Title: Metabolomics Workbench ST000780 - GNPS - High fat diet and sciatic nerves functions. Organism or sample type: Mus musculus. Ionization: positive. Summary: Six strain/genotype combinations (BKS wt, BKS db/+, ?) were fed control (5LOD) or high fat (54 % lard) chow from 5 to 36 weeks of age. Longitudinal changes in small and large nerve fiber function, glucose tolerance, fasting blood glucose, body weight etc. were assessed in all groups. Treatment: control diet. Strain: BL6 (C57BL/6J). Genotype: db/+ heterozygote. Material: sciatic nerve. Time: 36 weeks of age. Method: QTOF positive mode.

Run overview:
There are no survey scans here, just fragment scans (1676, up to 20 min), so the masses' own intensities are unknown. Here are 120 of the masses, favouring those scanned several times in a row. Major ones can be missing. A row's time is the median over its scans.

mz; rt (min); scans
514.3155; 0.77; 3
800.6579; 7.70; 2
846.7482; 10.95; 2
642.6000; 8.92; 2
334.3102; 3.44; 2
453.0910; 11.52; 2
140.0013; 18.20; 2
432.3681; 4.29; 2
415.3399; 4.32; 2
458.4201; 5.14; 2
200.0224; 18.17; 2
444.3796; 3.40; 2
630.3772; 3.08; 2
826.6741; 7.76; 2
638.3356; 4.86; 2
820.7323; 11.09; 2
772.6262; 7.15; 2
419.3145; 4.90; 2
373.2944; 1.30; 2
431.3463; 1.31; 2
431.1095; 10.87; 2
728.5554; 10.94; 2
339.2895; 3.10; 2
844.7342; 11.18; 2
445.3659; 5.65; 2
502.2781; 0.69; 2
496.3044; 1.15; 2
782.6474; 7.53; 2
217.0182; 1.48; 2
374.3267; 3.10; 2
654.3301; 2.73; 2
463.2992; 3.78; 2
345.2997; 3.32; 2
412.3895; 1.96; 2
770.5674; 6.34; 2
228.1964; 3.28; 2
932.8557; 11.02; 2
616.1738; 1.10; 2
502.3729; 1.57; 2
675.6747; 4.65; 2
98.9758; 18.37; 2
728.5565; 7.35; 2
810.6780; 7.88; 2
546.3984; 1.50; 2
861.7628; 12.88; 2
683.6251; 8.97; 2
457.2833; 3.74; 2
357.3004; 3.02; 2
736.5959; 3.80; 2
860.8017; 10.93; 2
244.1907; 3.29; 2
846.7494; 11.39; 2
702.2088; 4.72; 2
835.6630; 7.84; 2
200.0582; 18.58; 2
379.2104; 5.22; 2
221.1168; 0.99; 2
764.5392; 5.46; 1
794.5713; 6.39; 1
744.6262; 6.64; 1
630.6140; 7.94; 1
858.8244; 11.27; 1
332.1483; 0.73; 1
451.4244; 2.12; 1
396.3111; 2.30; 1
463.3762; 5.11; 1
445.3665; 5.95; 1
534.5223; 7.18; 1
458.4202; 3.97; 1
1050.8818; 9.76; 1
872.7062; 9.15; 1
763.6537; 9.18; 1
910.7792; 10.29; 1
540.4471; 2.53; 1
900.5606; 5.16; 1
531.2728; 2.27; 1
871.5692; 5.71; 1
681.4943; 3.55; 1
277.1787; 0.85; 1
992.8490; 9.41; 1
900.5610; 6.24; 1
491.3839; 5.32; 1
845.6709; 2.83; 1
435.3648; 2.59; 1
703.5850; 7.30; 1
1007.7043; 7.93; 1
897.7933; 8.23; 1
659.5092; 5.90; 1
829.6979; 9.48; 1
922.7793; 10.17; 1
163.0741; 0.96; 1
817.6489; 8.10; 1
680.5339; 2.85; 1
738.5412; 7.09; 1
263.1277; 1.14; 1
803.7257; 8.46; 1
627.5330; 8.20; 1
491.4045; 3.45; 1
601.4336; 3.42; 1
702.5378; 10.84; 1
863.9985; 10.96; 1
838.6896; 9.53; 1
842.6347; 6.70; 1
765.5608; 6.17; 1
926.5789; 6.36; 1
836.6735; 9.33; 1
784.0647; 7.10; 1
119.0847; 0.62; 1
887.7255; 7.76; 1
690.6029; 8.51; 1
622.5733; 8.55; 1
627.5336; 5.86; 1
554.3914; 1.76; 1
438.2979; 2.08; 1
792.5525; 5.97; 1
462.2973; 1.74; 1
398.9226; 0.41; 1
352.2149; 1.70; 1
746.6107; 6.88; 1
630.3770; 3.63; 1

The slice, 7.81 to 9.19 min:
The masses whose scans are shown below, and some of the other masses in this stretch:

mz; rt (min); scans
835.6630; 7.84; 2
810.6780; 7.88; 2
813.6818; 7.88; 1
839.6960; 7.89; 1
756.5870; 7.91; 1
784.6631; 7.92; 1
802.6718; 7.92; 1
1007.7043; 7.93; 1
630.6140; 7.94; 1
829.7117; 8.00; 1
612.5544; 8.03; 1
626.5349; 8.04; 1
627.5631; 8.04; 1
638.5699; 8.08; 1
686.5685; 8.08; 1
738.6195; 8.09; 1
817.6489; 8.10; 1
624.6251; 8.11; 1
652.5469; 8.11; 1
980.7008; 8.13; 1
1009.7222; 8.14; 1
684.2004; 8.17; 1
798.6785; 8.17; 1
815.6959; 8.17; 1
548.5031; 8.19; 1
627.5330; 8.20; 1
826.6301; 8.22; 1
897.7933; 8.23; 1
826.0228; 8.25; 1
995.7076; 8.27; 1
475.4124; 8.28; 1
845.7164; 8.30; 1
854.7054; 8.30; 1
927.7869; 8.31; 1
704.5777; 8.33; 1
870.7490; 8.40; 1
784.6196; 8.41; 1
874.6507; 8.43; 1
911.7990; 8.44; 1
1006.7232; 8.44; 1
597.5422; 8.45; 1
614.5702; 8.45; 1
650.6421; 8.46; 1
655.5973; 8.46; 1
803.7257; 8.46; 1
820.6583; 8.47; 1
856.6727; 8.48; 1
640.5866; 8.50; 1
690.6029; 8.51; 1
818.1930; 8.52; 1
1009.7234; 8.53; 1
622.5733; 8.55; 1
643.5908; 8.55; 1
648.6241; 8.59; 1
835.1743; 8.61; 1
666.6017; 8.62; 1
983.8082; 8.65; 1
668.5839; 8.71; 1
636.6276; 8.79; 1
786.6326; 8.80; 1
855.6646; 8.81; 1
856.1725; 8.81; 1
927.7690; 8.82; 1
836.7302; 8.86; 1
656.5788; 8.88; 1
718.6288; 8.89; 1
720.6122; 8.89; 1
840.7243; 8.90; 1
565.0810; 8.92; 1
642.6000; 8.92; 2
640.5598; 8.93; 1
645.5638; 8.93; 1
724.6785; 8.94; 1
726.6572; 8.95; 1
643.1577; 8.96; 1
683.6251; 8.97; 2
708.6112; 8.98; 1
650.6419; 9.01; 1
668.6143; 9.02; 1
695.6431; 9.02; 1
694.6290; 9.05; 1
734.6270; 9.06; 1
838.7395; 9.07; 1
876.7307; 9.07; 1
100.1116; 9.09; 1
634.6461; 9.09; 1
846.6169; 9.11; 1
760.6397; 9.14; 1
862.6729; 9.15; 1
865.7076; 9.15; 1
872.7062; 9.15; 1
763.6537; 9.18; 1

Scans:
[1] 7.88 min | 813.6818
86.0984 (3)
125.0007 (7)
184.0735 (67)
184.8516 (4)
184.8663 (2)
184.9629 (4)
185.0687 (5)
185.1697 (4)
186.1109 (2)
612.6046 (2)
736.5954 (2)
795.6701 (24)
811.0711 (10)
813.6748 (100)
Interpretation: Lipid: SM 42:2;O2 (C47H93N2O6P, [M+H]+).
Assigned peaks: 125.0007 C2H6O4P+; 184.0735 C5H15NO4P+; 185.0687 C4H14N2O4P+; 795.6701 C47H92N2O5P+ (H2O lost); 813.6748 precursor

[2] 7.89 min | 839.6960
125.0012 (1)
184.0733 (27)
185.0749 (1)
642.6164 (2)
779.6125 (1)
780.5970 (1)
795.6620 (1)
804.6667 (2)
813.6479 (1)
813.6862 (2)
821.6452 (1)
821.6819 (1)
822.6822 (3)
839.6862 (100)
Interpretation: [M+H]+ of SM 44:3;O2, C49H95N2O6P (rule-based lipid annotation).
Assigned peaks: 184.0733 C5H15NO4P+; 642.6164 C43H80NO2+; 804.6667 C49H91NO5P+ (H2O + NH3 lost); 813.6862 C47H94N2O6P+ (C2H2 lost)

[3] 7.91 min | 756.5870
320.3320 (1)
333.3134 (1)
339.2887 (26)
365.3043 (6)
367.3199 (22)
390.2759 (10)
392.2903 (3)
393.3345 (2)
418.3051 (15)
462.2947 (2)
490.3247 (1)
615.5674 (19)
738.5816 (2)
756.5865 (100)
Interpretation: Likely formula C43H82NO7P ([M+H]+, ion C43H83NO7P+). Likely class: Glycerophospholipids.
Assigned peaks: 339.2887 C21H39O3+; 365.3043 C23H41O3+; 367.3199 C23H43O3+; 390.2759 C20H41NO4P+; 392.2903 C20H43NO4P+; 393.3345 C25H45O3+; 418.3051 C26H42O4+•; 462.2947 C23H45NO6P+; 615.5674 C41H75O3+; 738.5816 C43H81NO6P+ (H2O lost); 756.5865 precursor

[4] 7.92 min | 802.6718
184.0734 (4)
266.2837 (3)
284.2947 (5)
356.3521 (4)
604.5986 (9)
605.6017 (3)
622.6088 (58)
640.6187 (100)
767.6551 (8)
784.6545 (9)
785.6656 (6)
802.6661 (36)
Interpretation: Composition C46H92NO9+; not identified further. Likely class: Sphingolipids.
Assigned peaks: 284.2947 C18H38NO+; 356.3521 C22H46NO2+; 604.5986 C40H78NO2+; 622.6088 C44H78O+•; 640.6187 C44H80O2+•

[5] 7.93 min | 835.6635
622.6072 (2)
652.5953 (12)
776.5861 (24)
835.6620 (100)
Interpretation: Appears at about the same time as scan 1, and together they fit one molecule, C47H93N2O6P, as [M+H]+ there and [M+Na]+ here. So this ion is probably C47H93N2NaO6P+.

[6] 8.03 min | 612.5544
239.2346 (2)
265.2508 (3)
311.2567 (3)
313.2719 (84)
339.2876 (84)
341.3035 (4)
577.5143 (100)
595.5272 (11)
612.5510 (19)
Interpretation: Lipid: DG 16:0_18:1 (C37H70O5, [M+NH4]+).
Assigned peaks: 313.2719 C19H37O3+; 339.2876 C21H39O3+; 595.5272 C37H71O5+ (NH3 lost); 612.5510 precursor

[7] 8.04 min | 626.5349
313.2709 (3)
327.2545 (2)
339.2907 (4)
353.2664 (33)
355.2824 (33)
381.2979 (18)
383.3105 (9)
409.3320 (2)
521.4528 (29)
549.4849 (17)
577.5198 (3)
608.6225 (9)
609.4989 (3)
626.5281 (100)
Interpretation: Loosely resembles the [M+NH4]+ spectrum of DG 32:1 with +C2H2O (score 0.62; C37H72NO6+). Formula candidates: C37H72NO6+, score 0.55. Under C37H72NO6+: peaks explained: 549.4849 C35H65O4+, 521.4528 C33H61O4+, 409.3320 C25H45O4+, 381.2979 C23H41O4+, 355.2824 C21H39O4+, 353.2664 C21H37O4+, 339.2907 C21H39O3+, 327.2545 C19H35O4+.

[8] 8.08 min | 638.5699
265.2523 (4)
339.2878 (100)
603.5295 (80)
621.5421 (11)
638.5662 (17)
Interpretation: Level 3: DG 18:1_18:1 | C39H72O5 | [M+NH4]+. Chain lengths come from the fragments; sn-positions and double-bond positions are open.
Assigned peaks: 339.2878 C21H39O3+; 621.5421 C39H73O5+ (NH3 lost); 638.5662 precursor

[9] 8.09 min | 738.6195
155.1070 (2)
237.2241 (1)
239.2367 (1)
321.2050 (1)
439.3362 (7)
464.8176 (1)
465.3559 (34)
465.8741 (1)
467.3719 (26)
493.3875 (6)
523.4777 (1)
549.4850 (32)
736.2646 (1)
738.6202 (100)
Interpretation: Tentative composition C44H84NO7+.
Assigned peaks: 155.1070 C9H15O2+; 465.3559 C28H49O5+; 467.3719 C28H51O5+; 493.3875 C30H53O5+; 549.4850 C35H65O4+; 738.6202 precursor

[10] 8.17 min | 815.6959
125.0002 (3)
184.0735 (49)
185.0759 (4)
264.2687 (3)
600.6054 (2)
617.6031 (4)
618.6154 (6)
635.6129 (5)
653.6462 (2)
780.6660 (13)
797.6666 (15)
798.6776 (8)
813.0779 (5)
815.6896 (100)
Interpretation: sphingomyelin; SM 42:1;O2; C47H95N2O6P; [M+H]+. Sum composition; the individual chains are not resolved.
Assigned peaks: 125.0002 C2H6O4P+; 184.0735 C5H15NO4P+; 264.2687 C18H34N+; 618.6154 C41H80NO2+; 635.6129 C45H79O+; 780.6660 C47H91NO5P+ (H2O + NH3 lost); 798.6776 C47H93NO6P+ (NH3 lost)

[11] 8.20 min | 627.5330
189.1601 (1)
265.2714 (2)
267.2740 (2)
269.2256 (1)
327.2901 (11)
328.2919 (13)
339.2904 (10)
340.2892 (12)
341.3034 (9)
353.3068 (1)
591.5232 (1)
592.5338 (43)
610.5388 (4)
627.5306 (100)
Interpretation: Composition C41H71O4+; not identified further. This ion alone may not settle the call.

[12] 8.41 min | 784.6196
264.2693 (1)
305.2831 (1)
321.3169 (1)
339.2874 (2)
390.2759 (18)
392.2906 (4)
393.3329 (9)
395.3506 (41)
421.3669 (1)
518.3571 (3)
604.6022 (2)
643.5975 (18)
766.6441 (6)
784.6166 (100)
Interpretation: Likely formula C45H86NO7P ([M+H]+, ion C45H87NO7P+). Likely class: Glycerophospholipids.
Assigned peaks: 339.2874 C21H39O3+; 390.2759 C20H41NO4P+; 392.2906 C20H43NO4P+; 395.3506 C25H47O3+; 518.3571 C27H53NO6P+; 784.6166 precursor

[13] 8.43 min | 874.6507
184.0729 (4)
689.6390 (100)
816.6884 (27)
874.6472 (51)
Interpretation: Lipid: PS 42:1 (C48H92NO10P, [M+H]+).

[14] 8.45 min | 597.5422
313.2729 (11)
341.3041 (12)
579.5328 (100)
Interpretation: Likely formula C37H72O5 ([M+H]+, ion C37H73O5+).
Assigned peaks: 313.2729 C19H37O3+; 341.3041 C21H41O3+; 579.5328 C37H71O4+ (H2O lost)

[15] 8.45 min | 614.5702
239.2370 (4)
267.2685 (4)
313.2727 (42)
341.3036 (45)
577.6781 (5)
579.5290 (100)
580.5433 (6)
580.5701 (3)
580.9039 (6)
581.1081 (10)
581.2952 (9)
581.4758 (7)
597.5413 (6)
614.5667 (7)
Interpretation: Elutes with scan 14, and together they fit one molecule, C37H72O5, as [M+H]+ there and [M+NH4]+ here. Level 3: DG 16:0_18:0 | C37H72O5 | [M+NH4]+.
Assigned peaks: 239.2370 C16H31O+; 313.2727 C19H37O3+; 341.3036 C21H41O3+; 597.5413 C37H73O5+ (NH3 lost); 614.5667 precursor

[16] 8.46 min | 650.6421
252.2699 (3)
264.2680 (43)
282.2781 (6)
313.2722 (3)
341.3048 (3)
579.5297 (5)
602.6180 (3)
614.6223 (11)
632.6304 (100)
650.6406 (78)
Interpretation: The fragments point to ceramide: Cer 18:1;O2/24:0, C42H83NO3, [M+H]+. Double-bond positions are not determined.
Assigned peaks: 264.2680 C18H34N+; 282.2781 C18H36NO+; 614.6223 C42H80NO+ (2 H2O lost); 632.6304 C42H82NO2+ (H2O lost); 650.6406 precursor

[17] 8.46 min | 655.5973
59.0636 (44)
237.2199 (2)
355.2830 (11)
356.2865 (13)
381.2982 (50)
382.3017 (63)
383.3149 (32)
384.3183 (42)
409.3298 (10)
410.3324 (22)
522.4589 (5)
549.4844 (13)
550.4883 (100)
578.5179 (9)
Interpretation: Composition C42H80NaO3+; not identified further. This ion alone may not settle the call. Some main peaks are unassigned, so the spectrum may be mixed.

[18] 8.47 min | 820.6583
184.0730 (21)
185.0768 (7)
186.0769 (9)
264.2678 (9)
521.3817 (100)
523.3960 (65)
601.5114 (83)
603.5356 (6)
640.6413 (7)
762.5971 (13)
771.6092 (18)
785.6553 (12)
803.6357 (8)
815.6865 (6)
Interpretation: Likely formula C49H86O8 ([M+NH4]+, ion C49H90NO8+).
Assigned peaks: 186.0769 C8H12NO4+; 264.2678 C18H34N+; 521.3817 C31H53O6+; 523.3960 C31H55O6+; 603.5356 C39H71O4+; 640.6413 C44H82NO+; 762.5971 C46H82O8+•; 771.6092 C48H83O7+; 785.6553 C49H87NO6+•; 803.6357 C49H87O8+ (NH3 lost)

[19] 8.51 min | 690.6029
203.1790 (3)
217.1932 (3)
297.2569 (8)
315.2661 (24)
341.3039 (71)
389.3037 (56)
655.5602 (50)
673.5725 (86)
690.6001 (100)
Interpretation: The fragments point to diacylglycerol: DG 18:0_22:4, C43H76O5, [M+NH4]+. Chain lengths come from the fragments; sn-positions and double-bond positions are open.
Assigned peaks: 297.2569 C22H33+; 315.2661 C22H35O+; 341.3039 C21H41O3+; 389.3037 C25H41O3+; 673.5725 C43H77O5+ (NH3 lost); 690.6001 precursor

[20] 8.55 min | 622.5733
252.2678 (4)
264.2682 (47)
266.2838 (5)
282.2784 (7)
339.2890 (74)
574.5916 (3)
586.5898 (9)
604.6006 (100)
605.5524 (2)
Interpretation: Composition C39H76NO4+; not identified further. Likely class: Glycerolipids.
Assigned peaks: 264.2682 C18H34N+; 266.2838 C18H36N+; 282.2784 C18H36NO+; 339.2890 C21H39O3+

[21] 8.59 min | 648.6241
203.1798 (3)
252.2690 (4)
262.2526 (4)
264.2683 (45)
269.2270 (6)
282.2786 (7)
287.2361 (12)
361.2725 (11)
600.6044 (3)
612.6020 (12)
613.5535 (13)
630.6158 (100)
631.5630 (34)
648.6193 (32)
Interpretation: [M+H]+ of Cer 18:1;O2/24:1, C42H81NO3 (rule-based lipid annotation).
Assigned peaks: 252.2690 C17H34N+; 264.2683 C18H34N+; 269.2270 C20H29+; 282.2786 C18H36NO+; 287.2361 C20H31O+; 630.6158 C42H80NO2+ (H2O lost)

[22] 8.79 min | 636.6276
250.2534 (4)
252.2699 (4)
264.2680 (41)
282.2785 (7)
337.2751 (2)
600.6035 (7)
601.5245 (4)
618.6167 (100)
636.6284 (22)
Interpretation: Fragments are those of a ceramide. Mass fits Cer 18:1;O2/23:0, C41H81NO3, as [M+H]+.
Assigned peaks: 252.2699 C17H34N+; 264.2680 C18H34N+; 282.2785 C18H36NO+; 600.6035 C41H78NO+ (2 H2O lost); 618.6167 C41H80NO2+ (H2O lost); 636.6284 precursor

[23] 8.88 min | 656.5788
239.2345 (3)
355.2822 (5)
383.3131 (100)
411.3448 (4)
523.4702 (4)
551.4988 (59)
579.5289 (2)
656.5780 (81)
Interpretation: Level 3: TG 36:0 | C39H74O6 | [M+NH4]+.
Assigned peaks: 355.2822 C21H39O4+; 383.3131 C23H43O4+; 411.3448 C25H47O4+; 656.5780 precursor

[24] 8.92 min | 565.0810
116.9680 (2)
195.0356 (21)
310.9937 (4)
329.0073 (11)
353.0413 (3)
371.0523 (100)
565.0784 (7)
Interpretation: Formula candidates: C16H27N2O16P2+, score 0.28; C27H22N2O8PS+, score 0.09.

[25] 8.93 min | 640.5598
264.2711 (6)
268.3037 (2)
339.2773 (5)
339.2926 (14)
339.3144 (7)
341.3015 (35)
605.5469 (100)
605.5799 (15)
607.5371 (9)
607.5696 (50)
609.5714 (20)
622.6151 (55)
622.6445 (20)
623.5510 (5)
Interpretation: Reads as inorganic or metal-containing ion. This scan alone may not settle the call.

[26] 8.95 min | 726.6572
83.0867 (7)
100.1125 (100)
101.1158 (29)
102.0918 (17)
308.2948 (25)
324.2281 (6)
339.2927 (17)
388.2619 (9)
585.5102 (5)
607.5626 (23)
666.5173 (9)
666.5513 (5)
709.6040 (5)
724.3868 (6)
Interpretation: Tentative composition C44H88NO6+.
Assigned peaks: 100.1125 C6H14N+; 102.0918 C5H12NO+; 308.2948 C20H38NO+; 339.2927 C24H37N+•; 585.5102 C35H69O6+; 607.5626 C39H75O4+

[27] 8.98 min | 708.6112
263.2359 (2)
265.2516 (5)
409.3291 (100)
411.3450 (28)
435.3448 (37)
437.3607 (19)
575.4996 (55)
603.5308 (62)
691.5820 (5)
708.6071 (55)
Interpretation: Level 3: TG 40:2 | C43H78O6 | [M+NH4]+.
Assigned peaks: 265.2516 C18H33O+; 409.3291 C25H45O4+; 411.3450 C25H47O4+; 435.3448 C27H47O4+; 437.3607 C27H49O4+; 575.4996 C37H67O4+; 603.5308 C39H71O4+; 708.6071 precursor

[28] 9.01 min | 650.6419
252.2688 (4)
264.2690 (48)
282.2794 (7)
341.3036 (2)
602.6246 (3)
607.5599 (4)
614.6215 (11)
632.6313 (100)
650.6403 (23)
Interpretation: Cer 18:1;O2/24:0, C42H83NO3, [M+H]+; ceramide by its class-specific fragments.
Assigned peaks: 252.2688 C17H34N+; 264.2690 C18H34N+; 282.2794 C18H36NO+; 614.6215 C42H80NO+ (2 H2O lost); 632.6313 C42H82NO2+ (H2O lost); 650.6403 precursor

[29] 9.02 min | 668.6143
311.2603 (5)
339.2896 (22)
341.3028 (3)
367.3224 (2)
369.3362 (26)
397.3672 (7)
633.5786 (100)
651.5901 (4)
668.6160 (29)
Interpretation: Lipid: DG 18:1_20:0 (C41H78O5, [M+NH4]+).
Assigned peaks: 339.2896 C21H39O3+; 369.3362 C23H45O3+; 397.3672 C25H49O3+; 633.5786 C41H77O4+ (H2O + NH3 lost); 651.5901 C41H79O5+ (NH3 lost); 668.6160 precursor

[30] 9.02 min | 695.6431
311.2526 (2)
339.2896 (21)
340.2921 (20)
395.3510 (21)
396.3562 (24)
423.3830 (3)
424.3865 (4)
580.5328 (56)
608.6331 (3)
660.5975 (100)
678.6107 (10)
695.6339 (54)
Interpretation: Formula candidates: C44H88O3P+, score 0.10.

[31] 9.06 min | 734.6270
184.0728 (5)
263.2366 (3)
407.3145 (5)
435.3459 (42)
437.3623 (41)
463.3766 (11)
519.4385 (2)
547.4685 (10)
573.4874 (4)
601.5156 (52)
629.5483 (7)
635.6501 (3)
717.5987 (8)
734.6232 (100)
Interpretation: Lipid: TG 42:3 (C45H80O6, [M+NH4]+).
Assigned peaks: 263.2366 C18H31O+; 407.3145 C25H43O4+; 435.3459 C27H47O4+; 437.3623 C27H49O4+; 463.3766 C29H51O4+; 519.4385 C33H59O4+; 547.4685 C35H63O4+; 573.4874 C37H65O4+; 601.5156 C39H69O4+; 629.5483 C41H73O4+; 717.5987 C45H81O6+ (NH3 lost); 734.6232 precursor

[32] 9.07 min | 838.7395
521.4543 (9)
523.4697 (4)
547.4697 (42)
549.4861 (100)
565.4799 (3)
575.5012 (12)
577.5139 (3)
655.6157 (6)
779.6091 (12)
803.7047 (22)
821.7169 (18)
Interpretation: Neutral losses: NH3 to 821.7169, H2O + NH3 to 803.7047.

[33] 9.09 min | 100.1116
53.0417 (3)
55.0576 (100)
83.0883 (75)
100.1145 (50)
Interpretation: Tentative composition C6H14N+. The call may need more than this one scan.

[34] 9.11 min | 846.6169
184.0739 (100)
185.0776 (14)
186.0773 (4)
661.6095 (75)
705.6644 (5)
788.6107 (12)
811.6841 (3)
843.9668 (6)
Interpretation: Fragments are those of a phosphatidylserine. Mass fits PS 40:1, C46H88NO10P, as [M+H]+.
Assigned peaks: 661.6095 C43H81O4+

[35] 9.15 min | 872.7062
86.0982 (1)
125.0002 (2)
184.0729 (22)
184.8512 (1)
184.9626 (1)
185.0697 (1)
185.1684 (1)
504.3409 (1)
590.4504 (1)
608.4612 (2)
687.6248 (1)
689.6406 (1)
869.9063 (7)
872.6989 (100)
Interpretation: [M+H]+ of PC 42:1, C50H98NO8P (rule-based lipid annotation).
Assigned peaks: 125.0002 C2H6O4P+; 184.0729 C5H15NO4P+; 608.4612 C32H67NO7P+

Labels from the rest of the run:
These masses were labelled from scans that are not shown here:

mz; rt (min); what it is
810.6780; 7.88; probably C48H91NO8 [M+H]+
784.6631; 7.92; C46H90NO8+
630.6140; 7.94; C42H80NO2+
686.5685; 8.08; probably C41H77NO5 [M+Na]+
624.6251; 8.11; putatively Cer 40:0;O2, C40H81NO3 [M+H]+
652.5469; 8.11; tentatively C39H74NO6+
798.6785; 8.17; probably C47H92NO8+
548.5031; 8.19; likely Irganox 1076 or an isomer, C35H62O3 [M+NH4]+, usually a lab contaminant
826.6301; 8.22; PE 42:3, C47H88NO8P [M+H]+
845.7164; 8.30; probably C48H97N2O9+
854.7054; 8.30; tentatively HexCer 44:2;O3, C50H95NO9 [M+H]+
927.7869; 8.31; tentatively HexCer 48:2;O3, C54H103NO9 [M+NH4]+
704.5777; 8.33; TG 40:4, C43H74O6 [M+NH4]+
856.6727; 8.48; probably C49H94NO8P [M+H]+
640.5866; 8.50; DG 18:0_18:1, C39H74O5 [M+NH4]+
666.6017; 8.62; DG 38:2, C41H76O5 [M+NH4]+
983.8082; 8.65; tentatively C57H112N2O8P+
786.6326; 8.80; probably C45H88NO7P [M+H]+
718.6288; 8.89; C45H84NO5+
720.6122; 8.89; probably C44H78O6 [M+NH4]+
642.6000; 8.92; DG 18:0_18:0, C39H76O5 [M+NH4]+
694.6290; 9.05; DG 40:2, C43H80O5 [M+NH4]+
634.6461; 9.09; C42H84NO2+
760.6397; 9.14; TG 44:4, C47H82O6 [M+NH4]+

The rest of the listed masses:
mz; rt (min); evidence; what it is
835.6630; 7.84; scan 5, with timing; probably [M+Na]+ of the molecule that gives 813.6818 (SM 42:2;O2)
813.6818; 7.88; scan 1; SM 42:2;O2, C47H93N2O6P [M+H]+
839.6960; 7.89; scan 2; SM 44:3;O2, C49H95N2O6P [M+H]+
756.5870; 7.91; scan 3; probably C43H82NO7P [M+H]+
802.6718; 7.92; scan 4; C46H92NO9+
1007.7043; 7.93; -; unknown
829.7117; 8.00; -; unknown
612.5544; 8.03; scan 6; DG 16:0_18:1, C37H70O5 [M+NH4]+
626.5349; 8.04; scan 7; unknown
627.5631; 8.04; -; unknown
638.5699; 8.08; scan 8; DG 18:1_18:1, C39H72O5 [M+NH4]+
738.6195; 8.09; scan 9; tentatively C44H84NO7+
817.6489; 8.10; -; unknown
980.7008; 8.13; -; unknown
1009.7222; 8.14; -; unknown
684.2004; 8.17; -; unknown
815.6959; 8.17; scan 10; SM 42:1;O2, C47H95N2O6P [M+H]+
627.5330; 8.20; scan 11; probably C41H71O4+
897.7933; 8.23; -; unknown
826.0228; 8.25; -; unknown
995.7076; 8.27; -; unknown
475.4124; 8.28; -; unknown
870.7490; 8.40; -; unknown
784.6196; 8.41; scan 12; probably C45H86NO7P [M+H]+
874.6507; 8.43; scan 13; PS 42:1, C48H92NO10P [M+H]+
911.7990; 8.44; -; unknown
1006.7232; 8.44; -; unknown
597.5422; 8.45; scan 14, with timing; probably [M+H]+ of the molecule that gives 614.5702 (DG 16:0_18:0)
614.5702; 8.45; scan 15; DG 16:0_18:0, C37H72O5 [M+NH4]+
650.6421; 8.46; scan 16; Cer 18:1;O2/24:0, C42H83NO3 [M+H]+
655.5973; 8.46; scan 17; probably C42H80NaO3+ (the spectrum may be mixed)
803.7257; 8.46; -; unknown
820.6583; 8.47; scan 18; probably C49H86O8 [M+NH4]+
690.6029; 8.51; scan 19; DG 18:0_22:4, C43H76O5 [M+NH4]+
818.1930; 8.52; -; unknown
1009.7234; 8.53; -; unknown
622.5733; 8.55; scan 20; C39H76NO4+
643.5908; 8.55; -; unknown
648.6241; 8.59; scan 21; Cer 18:1;O2/24:1, C42H81NO3 [M+H]+
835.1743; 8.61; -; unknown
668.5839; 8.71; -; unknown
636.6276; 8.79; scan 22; Cer 18:1;O2/23:0, C41H81NO3 [M+H]+
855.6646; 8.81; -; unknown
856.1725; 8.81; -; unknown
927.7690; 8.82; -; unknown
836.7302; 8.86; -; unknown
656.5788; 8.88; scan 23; TG 36:0, C39H74O6 [M+NH4]+
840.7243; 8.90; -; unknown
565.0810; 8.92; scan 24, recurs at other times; unknown (perhaps background, or a peak's tail)
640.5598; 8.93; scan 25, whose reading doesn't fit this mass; unknown
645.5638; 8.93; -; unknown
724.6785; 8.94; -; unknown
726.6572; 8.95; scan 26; tentatively C44H88NO6+
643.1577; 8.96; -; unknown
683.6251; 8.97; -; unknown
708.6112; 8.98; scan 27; TG 40:2, C43H78O6 [M+NH4]+
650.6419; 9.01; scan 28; Cer 18:1;O2/24:0, C42H83NO3 [M+H]+
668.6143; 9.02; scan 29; DG 18:1_20:0, C41H78O5 [M+NH4]+
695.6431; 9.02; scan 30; unknown
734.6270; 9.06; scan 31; TG 42:3, C45H80O6 [M+NH4]+
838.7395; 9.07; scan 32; unknown
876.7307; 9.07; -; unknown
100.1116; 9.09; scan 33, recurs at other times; tentatively C6H14N+ (perhaps background, or a peak's tail)
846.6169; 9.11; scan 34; PS 40:1, C46H88NO10P [M+H]+
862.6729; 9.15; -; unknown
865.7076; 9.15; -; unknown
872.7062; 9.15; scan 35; PC 42:1, C50H98NO8P [M+H]+
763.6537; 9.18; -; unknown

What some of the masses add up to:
- At 7.88 min, 2 masses probably come from one molecule, SM 42:2;O2 (C47H93N2O6P): 813.6818 [M+H]+ and 835.6630 [M+Na]+.
- At 8.45 min, 2 masses probably come from one molecule, DG 16:0_18:0 (C37H72O5): 614.5702 [M+NH4]+ and 597.5422 [M+H]+.